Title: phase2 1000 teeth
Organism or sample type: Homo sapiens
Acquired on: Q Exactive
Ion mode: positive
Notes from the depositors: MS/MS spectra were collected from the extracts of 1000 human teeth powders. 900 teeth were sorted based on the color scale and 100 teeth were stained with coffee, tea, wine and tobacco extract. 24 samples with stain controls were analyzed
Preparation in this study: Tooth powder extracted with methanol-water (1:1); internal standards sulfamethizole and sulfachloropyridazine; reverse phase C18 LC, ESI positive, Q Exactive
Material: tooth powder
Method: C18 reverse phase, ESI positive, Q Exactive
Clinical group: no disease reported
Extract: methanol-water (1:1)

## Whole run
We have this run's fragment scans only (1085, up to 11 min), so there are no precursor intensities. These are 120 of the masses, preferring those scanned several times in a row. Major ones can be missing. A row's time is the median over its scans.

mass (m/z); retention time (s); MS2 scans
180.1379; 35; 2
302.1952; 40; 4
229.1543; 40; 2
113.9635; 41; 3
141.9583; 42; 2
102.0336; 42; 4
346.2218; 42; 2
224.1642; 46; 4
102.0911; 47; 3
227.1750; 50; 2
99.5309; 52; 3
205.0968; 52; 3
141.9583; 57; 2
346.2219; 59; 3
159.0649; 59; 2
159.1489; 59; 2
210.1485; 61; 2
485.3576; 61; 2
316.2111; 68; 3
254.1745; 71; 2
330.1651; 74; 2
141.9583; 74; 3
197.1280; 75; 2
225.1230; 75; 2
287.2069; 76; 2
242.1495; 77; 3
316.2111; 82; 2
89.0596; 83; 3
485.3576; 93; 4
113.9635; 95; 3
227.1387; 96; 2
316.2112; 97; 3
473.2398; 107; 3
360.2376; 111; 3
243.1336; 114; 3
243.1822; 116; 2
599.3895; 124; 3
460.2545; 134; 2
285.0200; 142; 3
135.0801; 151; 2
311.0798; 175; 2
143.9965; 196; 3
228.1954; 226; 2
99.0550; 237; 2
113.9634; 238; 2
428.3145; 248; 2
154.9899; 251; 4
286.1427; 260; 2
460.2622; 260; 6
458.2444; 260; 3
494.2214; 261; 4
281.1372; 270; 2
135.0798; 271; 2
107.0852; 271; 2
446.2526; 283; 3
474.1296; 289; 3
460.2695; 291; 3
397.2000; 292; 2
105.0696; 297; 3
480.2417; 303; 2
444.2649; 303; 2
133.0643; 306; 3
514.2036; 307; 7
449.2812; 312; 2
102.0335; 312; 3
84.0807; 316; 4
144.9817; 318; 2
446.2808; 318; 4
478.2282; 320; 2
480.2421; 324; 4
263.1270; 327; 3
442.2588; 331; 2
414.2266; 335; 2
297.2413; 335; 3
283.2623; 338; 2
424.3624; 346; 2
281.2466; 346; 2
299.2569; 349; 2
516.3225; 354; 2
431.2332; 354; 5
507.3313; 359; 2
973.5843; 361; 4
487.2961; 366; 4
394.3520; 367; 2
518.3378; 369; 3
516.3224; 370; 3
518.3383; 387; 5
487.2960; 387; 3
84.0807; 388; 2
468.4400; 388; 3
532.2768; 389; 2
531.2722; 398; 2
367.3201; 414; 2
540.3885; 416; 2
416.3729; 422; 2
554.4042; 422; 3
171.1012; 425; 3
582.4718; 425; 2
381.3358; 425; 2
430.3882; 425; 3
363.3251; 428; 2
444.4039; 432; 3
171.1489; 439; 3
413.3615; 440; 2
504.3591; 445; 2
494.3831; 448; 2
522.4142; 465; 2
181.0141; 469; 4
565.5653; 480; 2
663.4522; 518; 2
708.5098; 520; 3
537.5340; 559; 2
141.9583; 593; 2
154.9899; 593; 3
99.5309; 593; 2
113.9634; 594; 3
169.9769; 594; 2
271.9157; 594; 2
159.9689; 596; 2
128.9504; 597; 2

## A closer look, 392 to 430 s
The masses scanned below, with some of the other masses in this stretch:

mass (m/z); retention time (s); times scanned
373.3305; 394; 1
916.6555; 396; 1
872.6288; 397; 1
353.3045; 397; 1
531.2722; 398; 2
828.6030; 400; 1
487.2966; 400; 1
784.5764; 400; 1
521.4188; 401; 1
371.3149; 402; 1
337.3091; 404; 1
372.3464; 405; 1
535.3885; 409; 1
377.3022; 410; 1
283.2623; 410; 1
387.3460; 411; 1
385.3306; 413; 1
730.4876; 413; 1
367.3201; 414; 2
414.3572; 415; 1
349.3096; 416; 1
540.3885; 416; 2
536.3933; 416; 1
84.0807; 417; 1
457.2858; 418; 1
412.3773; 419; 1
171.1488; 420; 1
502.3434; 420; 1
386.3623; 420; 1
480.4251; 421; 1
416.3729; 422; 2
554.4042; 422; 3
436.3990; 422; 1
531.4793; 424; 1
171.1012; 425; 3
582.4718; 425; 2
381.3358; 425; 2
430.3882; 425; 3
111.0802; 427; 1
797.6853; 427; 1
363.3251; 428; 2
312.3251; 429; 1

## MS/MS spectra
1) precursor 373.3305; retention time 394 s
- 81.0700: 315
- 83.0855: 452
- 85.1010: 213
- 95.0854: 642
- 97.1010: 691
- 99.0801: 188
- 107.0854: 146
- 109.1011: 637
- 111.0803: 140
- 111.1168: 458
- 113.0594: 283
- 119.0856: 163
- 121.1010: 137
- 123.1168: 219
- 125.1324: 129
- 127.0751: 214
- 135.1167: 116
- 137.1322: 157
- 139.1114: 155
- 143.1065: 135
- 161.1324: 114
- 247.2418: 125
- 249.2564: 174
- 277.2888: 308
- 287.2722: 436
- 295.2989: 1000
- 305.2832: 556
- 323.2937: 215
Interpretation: Likely formula C22H44O4 ([M+H]+, ion C22H45O4+). Class: Fatty Acyls.
Annotated peaks: 81.0700 C6H9+; 83.0855 C6H11+; 85.1010 C6H13+; 95.0854 C7H11+; 97.1010 C7H13+; 99.0801 C6H11O+; 107.0854 C8H11+; 109.1011 C8H13+; 111.0803 C7H11O+; 111.1168 C8H15+; 113.0594 C6H9O2+; 119.0856 C9H11+; 121.1010 C9H13+; 123.1168 C9H15+; 125.1324 C9H17+; 127.0751 C7H11O2+; 135.1167 C10H15+; 137.1322 C10H17+; 139.1114 C9H15O+; 143.1065 C8H15O2+; 161.1324 C12H17+; 277.2888 C20H37+; 287.2722 C21H35+; 295.2989 C20H39O+ (loss of C2H6O3); 305.2832 C21H37O+; 323.2937 C21H39O2+

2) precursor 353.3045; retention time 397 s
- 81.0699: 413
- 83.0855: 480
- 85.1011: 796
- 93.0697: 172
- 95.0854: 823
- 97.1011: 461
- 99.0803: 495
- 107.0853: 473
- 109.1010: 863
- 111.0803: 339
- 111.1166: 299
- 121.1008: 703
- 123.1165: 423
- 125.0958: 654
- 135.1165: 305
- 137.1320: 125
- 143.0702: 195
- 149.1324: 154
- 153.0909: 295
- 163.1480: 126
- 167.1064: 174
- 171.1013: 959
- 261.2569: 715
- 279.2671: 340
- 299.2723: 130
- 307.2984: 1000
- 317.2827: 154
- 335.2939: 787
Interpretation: Composition C22H41O3+; not identified further.
Annotated peaks: 81.0699 C6H9+; 83.0855 C6H11+; 85.1011 C6H13+; 93.0697 C7H9+; 95.0854 C7H11+; 97.1011 C7H13+; 99.0803 C6H11O+; 107.0853 C8H11+; 109.1010 C8H13+; 111.0803 C7H11O+; 111.1166 C8H15+; 121.1008 C9H13+; 123.1165 C9H15+; 125.0958 C8H13O+; 135.1165 C10H15+; 137.1320 C10H17+; 143.0702 C7H11O3+; 149.1324 C11H17+; 153.0909 C9H13O2+; 163.1480 C12H19+ (loss of C10H22O3); 167.1064 C10H15O2+ (loss of C12H26O); 171.1013 C9H15O3+ (loss of C13H26); 261.2569 C19H33+ (loss of C3H8O3); 279.2671 C19H35O+ (loss of C3H6O2); 299.2723 C22H35+ (loss of 3 H2O); 307.2984 C21H39O+ (loss of CH2O2); 317.2827 C22H37O+ (loss of 2 H2O); 335.2939 C22H39O2+ (loss of H2O)

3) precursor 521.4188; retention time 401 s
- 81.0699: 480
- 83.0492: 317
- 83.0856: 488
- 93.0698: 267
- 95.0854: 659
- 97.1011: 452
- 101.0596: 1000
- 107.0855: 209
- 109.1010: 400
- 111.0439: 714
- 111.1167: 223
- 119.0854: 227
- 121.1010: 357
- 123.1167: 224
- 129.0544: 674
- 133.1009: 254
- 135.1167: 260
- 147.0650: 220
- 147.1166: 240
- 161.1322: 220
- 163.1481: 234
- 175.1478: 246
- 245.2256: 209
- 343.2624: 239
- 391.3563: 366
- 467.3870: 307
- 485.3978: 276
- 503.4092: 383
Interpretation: Likely formula C32H56O5 ([M+H]+, ion C32H57O5+).
Annotated peaks: 81.0699 C6H9+; 83.0492 C5H7O+; 83.0856 C6H11+; 93.0698 C7H9+; 95.0854 C7H11+; 97.1011 C7H13+; 101.0596 C5H9O2+; 107.0855 C8H11+; 109.1010 C8H13+; 111.0439 C6H7O2+; 111.1167 C8H15+; 119.0854 C9H11+; 121.1010 C9H13+; 123.1167 C9H15+; 129.0544 C6H9O3+; 133.1009 C10H13+; 135.1167 C10H15+; 147.0650 C6H11O4+; 147.1166 C11H15+; 161.1322 C12H17+; 163.1481 C12H19+; 175.1478 C13H19+; 245.2256 C18H29+; 391.3563 C26H47O2+ (loss of C6H10O3); 467.3870 C32H51O2+ (loss of 3 H2O); 485.3978 C32H53O3+ (loss of 2 H2O); 503.4092 C32H55O4+ (loss of H2O)

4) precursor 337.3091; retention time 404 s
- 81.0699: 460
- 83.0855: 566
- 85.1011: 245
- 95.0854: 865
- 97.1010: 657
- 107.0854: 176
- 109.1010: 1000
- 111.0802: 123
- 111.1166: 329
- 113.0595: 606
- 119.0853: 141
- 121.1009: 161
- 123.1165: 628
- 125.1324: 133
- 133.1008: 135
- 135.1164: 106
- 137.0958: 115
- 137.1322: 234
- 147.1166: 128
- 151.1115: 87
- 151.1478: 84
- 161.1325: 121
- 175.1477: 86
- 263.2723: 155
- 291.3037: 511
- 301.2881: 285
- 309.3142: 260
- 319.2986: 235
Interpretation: Composition C22H41O2+; not identified further.
Annotated peaks: 81.0699 C6H9+; 83.0855 C6H11+; 85.1011 C6H13+; 95.0854 C7H11+; 97.1010 C7H13+; 107.0854 C8H11+; 109.1010 C8H13+; 111.0802 C7H11O+; 111.1166 C8H15+; 113.0595 C6H9O2+; 119.0853 C9H11+; 121.1009 C9H13+; 123.1165 C9H15+; 125.1324 C9H17+; 133.1008 C10H13+; 135.1164 C10H15+; 137.0958 C9H13O+; 137.1322 C10H17+; 147.1166 C11H15+; 151.1115 C10H15O+ (loss of C12H26O); 151.1478 C11H19+ (loss of C11H22O2); 161.1325 C12H17+; 175.1477 C13H19+; 263.2723 C19H35+ (loss of C3H6O2); 291.3037 C21H39+ (loss of CH2O2); 301.2881 C22H37+ (loss of 2 H2O); 309.3142 C21H41O+ (loss of CO); 319.2986 C22H39O+ (loss of H2O)

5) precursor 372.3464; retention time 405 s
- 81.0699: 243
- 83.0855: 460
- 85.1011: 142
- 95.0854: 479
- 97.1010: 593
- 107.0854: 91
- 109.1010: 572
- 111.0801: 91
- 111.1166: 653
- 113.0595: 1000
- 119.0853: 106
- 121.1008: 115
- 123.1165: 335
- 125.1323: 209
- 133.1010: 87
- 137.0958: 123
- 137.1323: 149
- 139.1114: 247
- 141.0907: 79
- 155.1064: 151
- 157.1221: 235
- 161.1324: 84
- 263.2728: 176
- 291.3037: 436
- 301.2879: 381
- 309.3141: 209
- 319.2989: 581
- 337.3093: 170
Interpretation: Likely formula C22H42O3 ([M+NH4]+, ion C22H46NO3+).
Annotated peaks: 81.0699 C6H9+; 83.0855 C6H11+; 85.1011 C6H13+; 95.0854 C7H11+; 97.1010 C7H13+; 107.0854 C8H11+; 109.1010 C8H13+; 111.0801 C7H11O+; 111.1166 C8H15+; 113.0595 C6H9O2+; 119.0853 C9H11+; 121.1008 C9H13+; 123.1165 C9H15+; 125.1323 C9H17+; 133.1010 C10H13+; 137.0958 C9H13O+; 137.1323 C10H17+; 139.1114 C9H15O+; 141.0907 C8H13O2+; 155.1064 C9H15O2+; 157.1221 C9H17O2+; 161.1324 C12H17+; 263.2728 C19H35+; 291.3037 C21H39+; 301.2879 C22H37+; 309.3141 C21H41O+ (loss of CH5NO2); 319.2989 C22H39O+ (loss of 2 H2O + NH3); 337.3093 C22H41O2+ (loss of H2O + NH3)

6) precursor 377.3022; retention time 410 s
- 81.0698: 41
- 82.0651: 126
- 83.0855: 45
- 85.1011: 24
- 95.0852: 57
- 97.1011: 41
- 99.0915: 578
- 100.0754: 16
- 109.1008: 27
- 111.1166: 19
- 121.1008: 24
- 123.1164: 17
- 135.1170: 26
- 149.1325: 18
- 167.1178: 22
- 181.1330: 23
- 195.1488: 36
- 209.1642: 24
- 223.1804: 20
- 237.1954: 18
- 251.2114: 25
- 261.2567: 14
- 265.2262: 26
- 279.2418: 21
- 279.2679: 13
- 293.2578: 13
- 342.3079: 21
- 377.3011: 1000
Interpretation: Appears at about the same time as scan 5, and the two masses fit one molecule, C22H42O3, as [M+NH4]+ there and [M+Na]+ here. That would make the ion C22H42NaO3+.

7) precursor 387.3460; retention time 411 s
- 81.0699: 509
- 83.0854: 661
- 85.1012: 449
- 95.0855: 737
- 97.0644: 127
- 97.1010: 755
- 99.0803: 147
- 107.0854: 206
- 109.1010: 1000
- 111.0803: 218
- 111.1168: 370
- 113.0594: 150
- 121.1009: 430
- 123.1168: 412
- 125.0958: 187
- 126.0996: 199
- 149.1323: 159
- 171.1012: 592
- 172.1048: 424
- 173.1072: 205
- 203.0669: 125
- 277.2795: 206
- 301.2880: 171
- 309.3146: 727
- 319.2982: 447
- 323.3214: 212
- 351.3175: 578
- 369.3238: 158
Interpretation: Tentatively the lipid MG 20:0 (C23H46O4, [M+H]+).
Annotated peaks: 81.0699 C6H9+; 83.0854 C6H11+; 85.1012 C6H13+; 95.0855 C7H11+; 97.0644 C6H9O+; 97.1010 C7H13+; 99.0803 C6H11O+; 107.0854 C8H11+; 109.1010 C8H13+; 111.0803 C7H11O+; 111.1168 C8H15+; 113.0594 C6H9O2+; 121.1009 C9H13+; 123.1168 C9H15+; 125.0958 C8H13O+; 149.1323 C11H17+; 171.1012 C9H15O3+; 301.2880 C22H37+; 309.3146 C21H41O+ (loss of C2H6O3); 319.2982 C22H39O+

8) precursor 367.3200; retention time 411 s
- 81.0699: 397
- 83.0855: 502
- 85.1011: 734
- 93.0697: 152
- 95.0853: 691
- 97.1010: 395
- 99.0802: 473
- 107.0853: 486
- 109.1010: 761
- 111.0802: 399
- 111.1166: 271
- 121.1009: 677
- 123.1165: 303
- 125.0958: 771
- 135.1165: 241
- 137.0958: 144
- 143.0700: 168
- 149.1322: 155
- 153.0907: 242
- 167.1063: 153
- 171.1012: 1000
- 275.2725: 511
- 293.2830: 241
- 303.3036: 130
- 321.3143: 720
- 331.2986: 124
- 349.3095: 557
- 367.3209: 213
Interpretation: Composition C23H43O3+; not identified further.
Annotated peaks: 81.0699 C6H9+; 83.0855 C6H11+; 85.1011 C6H13+; 93.0697 C7H9+; 95.0853 C7H11+; 97.1010 C7H13+; 99.0802 C6H11O+; 107.0853 C8H11+; 109.1010 C8H13+; 111.0802 C7H11O+; 111.1166 C8H15+; 121.1009 C9H13+; 123.1165 C9H15+; 125.0958 C8H13O+; 135.1165 C10H15+; 137.0958 C9H13O+; 143.0700 C7H11O3+; 149.1322 C11H17+; 153.0907 C9H13O2+; 167.1063 C10H15O2+; 171.1012 C9H15O3+ (loss of C14H28); 275.2725 C20H35+ (loss of C3H8O3); 293.2830 C20H37O+ (loss of C3H6O2); 303.3036 C22H39+ (loss of CH2O2 + H2O); 321.3143 C22H41O+ (loss of CH2O2); 331.2986 C23H39O+ (loss of 2 H2O); 349.3095 C23H41O2+ (loss of H2O); 367.3209 C23H43O3+ precursor

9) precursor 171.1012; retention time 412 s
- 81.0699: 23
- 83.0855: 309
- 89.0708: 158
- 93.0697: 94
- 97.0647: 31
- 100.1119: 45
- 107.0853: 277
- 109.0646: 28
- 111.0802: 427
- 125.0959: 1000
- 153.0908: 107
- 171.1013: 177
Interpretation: Composition C9H15O3+; not identified further.
Annotated peaks: 83.0855 C6H11+ (loss of C3H4O3); 93.0697 C7H9+ (loss of C2H6O3); 107.0853 C8H11+ (loss of CH2O2 + H2O); 111.0802 C7H11O+ (loss of C2H4O2); 125.0959 C8H13O+ (loss of CH2O2); 153.0908 C9H13O2+ (loss of H2O); 171.1013 C9H15O3+ precursor

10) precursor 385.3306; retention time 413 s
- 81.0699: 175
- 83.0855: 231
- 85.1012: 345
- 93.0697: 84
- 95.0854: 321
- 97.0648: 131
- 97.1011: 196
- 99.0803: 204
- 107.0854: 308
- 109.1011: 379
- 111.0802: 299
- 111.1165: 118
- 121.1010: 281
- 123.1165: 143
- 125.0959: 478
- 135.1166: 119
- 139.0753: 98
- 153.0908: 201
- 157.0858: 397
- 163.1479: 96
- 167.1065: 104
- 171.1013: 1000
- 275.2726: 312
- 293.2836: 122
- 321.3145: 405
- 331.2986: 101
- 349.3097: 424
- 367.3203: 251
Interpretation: Composition C23H45O4+; not identified further.
Annotated peaks: 81.0699 C6H9+; 83.0855 C6H11+; 85.1012 C6H13+; 93.0697 C7H9+; 95.0854 C7H11+; 97.0648 C6H9O+; 97.1011 C7H13+; 99.0803 C6H11O+; 107.0854 C8H11+; 109.1011 C8H13+; 111.0802 C7H11O+; 111.1165 C8H15+; 121.1010 C9H13+; 123.1165 C9H15+; 125.0959 C8H13O+; 135.1166 C10H15+; 139.0753 C8H11O2+; 153.0908 C9H13O2+; 157.0858 C8H13O3+; 163.1479 C12H19+; 167.1065 C10H15O2+; 171.1013 C9H15O3+; 275.2726 C20H35+; 293.2836 C20H37O+ (loss of C3H8O3); 321.3145 C22H41O+ (loss of CH2O2 + H2O); 331.2986 C23H39O+ (loss of 3 H2O); 349.3097 C23H41O2+ (loss of 2 H2O); 367.3203 C23H43O3+ (loss of H2O)

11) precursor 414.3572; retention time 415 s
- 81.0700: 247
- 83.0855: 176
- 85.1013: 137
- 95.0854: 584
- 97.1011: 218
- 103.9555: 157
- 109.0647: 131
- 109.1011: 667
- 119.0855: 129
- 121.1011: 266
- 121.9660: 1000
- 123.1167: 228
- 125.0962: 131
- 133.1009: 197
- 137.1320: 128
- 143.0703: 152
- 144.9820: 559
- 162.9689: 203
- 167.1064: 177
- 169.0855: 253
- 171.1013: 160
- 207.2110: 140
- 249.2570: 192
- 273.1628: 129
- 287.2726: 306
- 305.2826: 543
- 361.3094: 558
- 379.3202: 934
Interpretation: Best ion formula, uncertain: C24H48NO4+.
Annotated peaks: 81.0700 C6H9+; 83.0855 C6H11+; 85.1013 C6H13+; 95.0854 C7H11+; 97.1011 C7H13+; 109.0647 C7H9O+; 109.1011 C8H13+; 119.0855 C9H11+; 121.1011 C9H13+; 123.1167 C9H15+; 125.0962 C8H13O+; 133.1009 C10H13+; 137.1320 C10H17+; 143.0703 C7H11O3+; 167.1064 C10H15O2+; 169.0855 C9H13O3+; 171.1013 C9H15O3+; 207.2110 C15H27+; 249.2570 C18H33+ (loss of C6H15NO4); 287.2726 C21H35+; 305.2826 C21H37O+; 361.3094 C24H41O2+ (loss of 2 H2O + NH3); 379.3202 C24H43O3+ (loss of H2O + NH3)

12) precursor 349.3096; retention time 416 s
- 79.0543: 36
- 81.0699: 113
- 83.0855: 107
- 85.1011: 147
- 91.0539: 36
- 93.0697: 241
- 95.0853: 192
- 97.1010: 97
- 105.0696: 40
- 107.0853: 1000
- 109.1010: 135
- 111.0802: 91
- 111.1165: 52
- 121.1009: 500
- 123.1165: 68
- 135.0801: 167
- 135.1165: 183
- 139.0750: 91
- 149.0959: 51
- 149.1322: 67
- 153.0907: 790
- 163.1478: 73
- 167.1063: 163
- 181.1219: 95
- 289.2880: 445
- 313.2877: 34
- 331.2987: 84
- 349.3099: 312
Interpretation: Composition C23H41O2+; not identified further.
Annotated peaks: 81.0699 C6H9+; 83.0855 C6H11+; 85.1011 C6H13+; 93.0697 C7H9+; 95.0853 C7H11+; 97.1010 C7H13+; 107.0853 C8H11+; 109.1010 C8H13+; 111.0802 C7H11O+; 111.1165 C8H15+; 121.1009 C9H13+; 123.1165 C9H15+; 135.0801 C9H11O+; 135.1165 C10H15+; 139.0750 C8H11O2+; 149.0959 C10H13O+; 149.1322 C11H17+; 153.0907 C9H13O2+ (loss of C14H28); 163.1478 C12H19+ (loss of C11H22O2); 167.1063 C10H15O2+ (loss of C13H26); 181.1219 C11H17O2+ (loss of C12H24); 289.2880 C21H37+ (loss of C2H4O2); 331.2987 C23H39O+ (loss of H2O); 349.3099 C23H41O2+ precursor

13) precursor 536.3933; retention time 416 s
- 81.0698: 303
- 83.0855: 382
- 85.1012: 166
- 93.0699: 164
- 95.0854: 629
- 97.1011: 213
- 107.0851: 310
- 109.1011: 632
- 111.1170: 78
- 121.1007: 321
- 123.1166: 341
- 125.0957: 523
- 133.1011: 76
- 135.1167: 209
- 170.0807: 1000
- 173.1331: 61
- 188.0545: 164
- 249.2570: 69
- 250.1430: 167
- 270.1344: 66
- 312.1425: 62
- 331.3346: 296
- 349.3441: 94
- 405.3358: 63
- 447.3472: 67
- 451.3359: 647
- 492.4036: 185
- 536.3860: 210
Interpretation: Best ion formula, uncertain: C31H54NO6+.
Annotated peaks: 81.0698 C6H9+; 83.0855 C6H11+; 85.1012 C6H13+; 93.0699 C7H9+; 95.0854 C7H11+; 97.1011 C7H13+; 107.0851 C8H11+; 109.1011 C8H13+; 111.1170 C8H15+; 121.1007 C9H13+; 123.1166 C9H15+; 125.0957 C8H13O+; 133.1011 C10H13+; 135.1167 C10H15+; 170.0807 C8H12NO3+; 173.1331 C13H17+; 188.0545 C7H10NO5+; 249.2570 C18H33+; 250.1430 C14H20NO3+; 312.1425 C15H22NO6+; 331.3346 C24H43+; 405.3358 C26H45O3+ (loss of C5H9NO3); 447.3472 C28H47O4+ (loss of C3H7NO2); 492.4036 C30H54NO4+ (loss of CO2)

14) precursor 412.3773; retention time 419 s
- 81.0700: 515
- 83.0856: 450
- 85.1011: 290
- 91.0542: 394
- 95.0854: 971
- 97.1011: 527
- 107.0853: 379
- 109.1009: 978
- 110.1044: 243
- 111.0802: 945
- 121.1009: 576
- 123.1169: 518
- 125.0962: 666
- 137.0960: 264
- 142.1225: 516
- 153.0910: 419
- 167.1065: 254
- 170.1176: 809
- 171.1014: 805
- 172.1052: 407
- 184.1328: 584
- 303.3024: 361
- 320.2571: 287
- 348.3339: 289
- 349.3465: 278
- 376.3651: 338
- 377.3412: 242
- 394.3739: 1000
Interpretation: Likely formula C25H49NO3 ([M+H]+, ion C25H50NO3+).
Annotated peaks: 81.0700 C6H9+; 83.0856 C6H11+; 85.1011 C6H13+; 91.0542 C7H7+; 95.0854 C7H11+; 97.1011 C7H13+; 107.0853 C8H11+; 109.1009 C8H13+; 111.0802 C7H11O+; 121.1009 C9H13+; 123.1169 C9H15+; 125.0962 C8H13O+; 137.0960 C9H13O+; 142.1225 C8H16NO+; 153.0910 C9H13O2+; 167.1065 C10H15O2+; 170.1176 C9H16NO2+; 171.1014 C9H15O3+; 184.1328 C10H18NO2+; 349.3465 C24H45O+ (loss of CH5NO2); 377.3412 C25H45O2+ (loss of H2O + NH3)

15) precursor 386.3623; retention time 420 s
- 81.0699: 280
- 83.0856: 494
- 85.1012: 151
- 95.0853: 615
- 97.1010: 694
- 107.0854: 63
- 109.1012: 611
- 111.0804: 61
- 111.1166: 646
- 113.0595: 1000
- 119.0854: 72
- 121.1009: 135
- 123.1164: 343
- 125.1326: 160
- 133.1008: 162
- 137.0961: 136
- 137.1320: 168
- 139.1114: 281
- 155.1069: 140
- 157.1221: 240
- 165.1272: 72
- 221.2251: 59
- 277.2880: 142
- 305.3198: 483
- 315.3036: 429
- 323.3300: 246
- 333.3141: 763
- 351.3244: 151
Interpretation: Likely formula C23H44O3 ([M+NH4]+, ion C23H48NO3+).
Annotated peaks: 81.0699 C6H9+; 83.0856 C6H11+; 85.1012 C6H13+; 95.0853 C7H11+; 97.1010 C7H13+; 107.0854 C8H11+; 109.1012 C8H13+; 111.0804 C7H11O+; 111.1166 C8H15+; 113.0595 C6H9O2+; 119.0854 C9H11+; 121.1009 C9H13+; 123.1164 C9H15+; 125.1326 C9H17+; 133.1008 C10H13+; 137.0961 C9H13O+; 137.1320 C10H17+; 139.1114 C9H15O+; 155.1069 C9H15O2+; 157.1221 C9H17O2+; 165.1272 C11H17O+; 277.2880 C20H37+; 305.3198 C22H41+; 315.3036 C23H39+; 323.3300 C22H43O+ (loss of CH5NO2); 333.3141 C23H41O+ (loss of 2 H2O + NH3); 351.3244 C23H43O2+ (loss of H2O + NH3)

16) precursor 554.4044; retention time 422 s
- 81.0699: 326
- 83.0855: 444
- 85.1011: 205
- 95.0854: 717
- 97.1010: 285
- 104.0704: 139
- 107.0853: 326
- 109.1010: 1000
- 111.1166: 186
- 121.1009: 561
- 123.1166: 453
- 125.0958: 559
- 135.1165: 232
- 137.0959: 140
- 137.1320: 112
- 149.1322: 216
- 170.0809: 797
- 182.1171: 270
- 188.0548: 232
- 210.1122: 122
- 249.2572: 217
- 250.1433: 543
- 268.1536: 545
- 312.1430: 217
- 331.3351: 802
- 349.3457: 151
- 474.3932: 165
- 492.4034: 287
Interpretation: Composition C31H56NO7+; not identified further.
Annotated peaks: 81.0699 C6H9+; 83.0855 C6H11+; 85.1011 C6H13+; 95.0854 C7H11+; 97.1010 C7H13+; 104.0704 C4H10NO2+; 107.0853 C8H11+; 109.1010 C8H13+; 111.1166 C8H15+; 121.1009 C9H13+; 123.1166 C9H15+; 125.0958 C8H13O+; 135.1165 C10H15+; 137.0959 C9H13O+; 137.1320 C10H17+; 149.1322 C11H17+; 170.0809 C8H12NO3+; 182.1171 C10H16NO2+; 188.0548 C7H10NO5+; 210.1122 C11H16NO3+; 249.2572 C18H33+; 250.1433 C14H20NO3+; 268.1536 C14H22NO4+; 312.1430 C15H22NO6+; 331.3351 C24H43+; 349.3457 C24H45O+; 474.3932 C30H52NO3+ (loss of CH4O4); 492.4034 C30H54NO4+ (loss of CH2O3)

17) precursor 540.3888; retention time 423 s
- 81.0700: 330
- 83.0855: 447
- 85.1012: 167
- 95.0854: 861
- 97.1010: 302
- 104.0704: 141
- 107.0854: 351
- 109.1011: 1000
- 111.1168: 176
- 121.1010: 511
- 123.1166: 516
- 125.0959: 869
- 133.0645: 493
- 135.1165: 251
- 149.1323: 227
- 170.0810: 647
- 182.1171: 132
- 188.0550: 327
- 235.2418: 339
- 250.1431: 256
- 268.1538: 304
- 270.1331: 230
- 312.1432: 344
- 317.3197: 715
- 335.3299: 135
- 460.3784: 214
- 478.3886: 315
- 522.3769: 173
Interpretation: Best ion formula, uncertain: C30H54NO7+.
Annotated peaks: 81.0700 C6H9+; 83.0855 C6H11+; 85.1012 C6H13+; 95.0854 C7H11+; 97.1010 C7H13+; 104.0704 C4H10NO2+; 107.0854 C8H11+; 109.1011 C8H13+; 111.1168 C8H15+; 121.1010 C9H13+; 123.1166 C9H15+; 125.0959 C8H13O+; 133.0645 C9H9O+; 135.1165 C10H15+; 149.1323 C11H17+; 170.0810 C8H12NO3+; 182.1171 C10H16NO2+; 188.0550 C7H10NO5+; 235.2418 C17H31+; 250.1431 C14H20NO3+; 268.1538 C14H22NO4+; 270.1331 C13H20NO5+; 312.1432 C15H22NO6+; 317.3197 C23H41+; 335.3299 C23H43O+; 460.3784 C29H50NO3+ (loss of CH4O4); 478.3886 C29H52NO4+ (loss of CH2O3); 522.3769 C30H52NO6+ (loss of H2O)

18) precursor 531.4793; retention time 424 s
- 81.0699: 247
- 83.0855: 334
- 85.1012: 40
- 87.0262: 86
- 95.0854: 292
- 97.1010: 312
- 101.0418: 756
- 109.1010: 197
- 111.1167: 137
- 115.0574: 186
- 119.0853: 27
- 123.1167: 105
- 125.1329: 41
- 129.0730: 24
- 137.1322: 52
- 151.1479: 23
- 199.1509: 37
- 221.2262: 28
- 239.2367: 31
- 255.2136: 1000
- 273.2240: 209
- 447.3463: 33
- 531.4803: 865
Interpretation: By mass alone: 137.1322 C10H17+, 123.1167 C9H15+, 111.1167 C8H15+, 109.1010 C8H13+, 97.1010 C7H13+, 95.0854 C7H11+, 83.0855 C6H11+, 81.0699 C6H9+. Tentative formulas, best first: C32H67O3S+ 0.39.

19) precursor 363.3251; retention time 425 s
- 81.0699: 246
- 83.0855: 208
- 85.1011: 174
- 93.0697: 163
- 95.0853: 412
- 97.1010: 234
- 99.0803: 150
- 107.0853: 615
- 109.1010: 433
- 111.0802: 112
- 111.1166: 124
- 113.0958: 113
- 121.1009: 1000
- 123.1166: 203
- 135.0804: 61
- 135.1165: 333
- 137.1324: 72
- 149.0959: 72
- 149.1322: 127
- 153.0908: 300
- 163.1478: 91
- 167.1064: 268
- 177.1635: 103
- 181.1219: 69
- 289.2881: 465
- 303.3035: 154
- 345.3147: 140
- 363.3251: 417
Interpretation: Composition C24H43O2+; not identified further.
Annotated peaks: 81.0699 C6H9+; 83.0855 C6H11+; 85.1011 C6H13+; 93.0697 C7H9+; 95.0853 C7H11+; 97.1010 C7H13+; 99.0803 C6H11O+; 107.0853 C8H11+; 109.1010 C8H13+; 111.0802 C7H11O+; 111.1166 C8H15+; 113.0958 C7H13O+; 121.1009 C9H13+; 123.1166 C9H15+; 135.0804 C9H11O+; 135.1165 C10H15+; 137.1324 C10H17+; 149.0959 C10H13O+; 149.1322 C11H17+; 153.0908 C9H13O2+; 163.1478 C12H19+; 167.1064 C10H15O2+ (loss of C14H28); 177.1635 C13H21+ (loss of C11H22O2); 181.1219 C11H17O2+ (loss of C13H26); 289.2881 C21H37+ (loss of C3H6O2); 303.3035 C22H39+ (loss of C2H4O2); 345.3147 C24H41O+ (loss of H2O); 363.3251 C24H43O2+ precursor

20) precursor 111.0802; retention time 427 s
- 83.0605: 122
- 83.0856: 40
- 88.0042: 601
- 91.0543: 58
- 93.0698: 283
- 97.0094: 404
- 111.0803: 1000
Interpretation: Composition C7H11O+; not identified further. A better scan would help confirm this.

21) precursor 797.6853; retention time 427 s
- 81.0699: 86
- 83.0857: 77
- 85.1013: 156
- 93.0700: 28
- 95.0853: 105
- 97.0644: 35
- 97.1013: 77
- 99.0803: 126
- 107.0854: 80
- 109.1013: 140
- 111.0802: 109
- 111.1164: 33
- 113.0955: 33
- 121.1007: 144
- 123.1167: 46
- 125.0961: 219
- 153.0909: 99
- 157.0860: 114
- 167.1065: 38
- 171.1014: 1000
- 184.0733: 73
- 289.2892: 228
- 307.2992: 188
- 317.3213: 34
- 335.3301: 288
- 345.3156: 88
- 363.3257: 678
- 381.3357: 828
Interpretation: Best ion formula, uncertain: C48H93O8+.
Annotated peaks: 81.0699 C6H9+; 83.0857 C6H11+; 85.1013 C6H13+; 95.0853 C7H11+; 97.1013 C7H13+; 99.0803 C6H11O+; 107.0854 C8H11+; 109.1013 C8H13+; 111.0802 C7H11O+; 121.1007 C9H13+; 123.1167 C9H15+; 125.0961 C8H13O+; 153.0909 C9H13O2+; 157.0860 C8H13O3+; 171.1014 C9H15O3+; 289.2892 C21H37+; 307.2992 C21H39O+; 335.3301 C23H43O+; 345.3156 C24H41O+; 363.3257 C24H43O2+; 381.3357 C24H45O3+

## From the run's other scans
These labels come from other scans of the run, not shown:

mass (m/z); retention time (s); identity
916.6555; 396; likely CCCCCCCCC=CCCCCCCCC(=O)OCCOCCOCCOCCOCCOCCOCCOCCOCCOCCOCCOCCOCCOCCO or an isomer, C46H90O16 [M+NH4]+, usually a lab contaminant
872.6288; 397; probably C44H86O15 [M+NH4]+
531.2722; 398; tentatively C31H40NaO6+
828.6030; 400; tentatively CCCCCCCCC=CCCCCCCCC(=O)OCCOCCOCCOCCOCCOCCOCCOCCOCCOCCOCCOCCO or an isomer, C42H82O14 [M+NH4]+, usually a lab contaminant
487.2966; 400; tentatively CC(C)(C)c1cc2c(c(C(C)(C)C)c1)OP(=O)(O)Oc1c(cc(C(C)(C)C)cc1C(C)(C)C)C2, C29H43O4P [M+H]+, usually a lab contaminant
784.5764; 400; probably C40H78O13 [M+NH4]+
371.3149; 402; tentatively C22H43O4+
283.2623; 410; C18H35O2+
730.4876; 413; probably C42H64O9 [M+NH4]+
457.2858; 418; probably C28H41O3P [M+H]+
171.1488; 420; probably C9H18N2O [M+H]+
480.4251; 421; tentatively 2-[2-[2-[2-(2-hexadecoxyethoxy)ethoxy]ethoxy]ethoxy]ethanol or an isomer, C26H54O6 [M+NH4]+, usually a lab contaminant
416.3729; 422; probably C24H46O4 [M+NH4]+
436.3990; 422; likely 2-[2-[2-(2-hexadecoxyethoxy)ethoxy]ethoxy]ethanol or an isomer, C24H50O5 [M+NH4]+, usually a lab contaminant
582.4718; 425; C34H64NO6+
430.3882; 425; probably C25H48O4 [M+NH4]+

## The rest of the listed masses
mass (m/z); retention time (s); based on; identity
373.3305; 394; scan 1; probably C22H44O4 [M+H]+
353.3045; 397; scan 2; C22H41O3+
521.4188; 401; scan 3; probably C32H56O5 [M+H]+
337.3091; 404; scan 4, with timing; probably [M+H-H2O]+ of the molecule that gives 372.3464 (C22H42O3)
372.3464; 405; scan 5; probably C22H42O3 [M+NH4]+
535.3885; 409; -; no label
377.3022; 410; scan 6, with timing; probably [M+Na]+ of the molecule that gives 372.3464 (C22H42O3)
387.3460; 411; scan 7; tentatively MG 20:0, C23H46O4 [M+H]+
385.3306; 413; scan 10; C23H45O4+
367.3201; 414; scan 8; C23H43O3+
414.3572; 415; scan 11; tentatively C24H48NO4+
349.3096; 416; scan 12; C23H41O2+
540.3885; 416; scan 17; tentatively C30H54NO7+
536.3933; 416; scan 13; tentatively C31H54NO6+
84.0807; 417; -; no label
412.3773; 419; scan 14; probably C25H49NO3 [M+H]+
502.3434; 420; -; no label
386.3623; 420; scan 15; probably C23H44O3 [M+NH4]+
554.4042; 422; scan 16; C31H56NO7+
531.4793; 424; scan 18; no label
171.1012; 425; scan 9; C9H15O3+
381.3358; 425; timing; probably [M+H-H2O]+ of the molecule that gives 416.3729 (C24H46O4)
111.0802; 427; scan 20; probably C7H11O+
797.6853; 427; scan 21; tentatively C48H93O8+
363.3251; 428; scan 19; C24H43O2+
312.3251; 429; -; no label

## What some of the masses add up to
- At 405 s, 3 masses probably come from one molecule, C22H42O3: 372.3464 [M+NH4]+, 377.3022 [M+Na]+ and 337.3091 [M+H-H2O]+.
- At 422 s, 2 masses probably come from one molecule, C24H46O4: 416.3729 [M+NH4]+ and 381.3358 [M+H-H2O]+.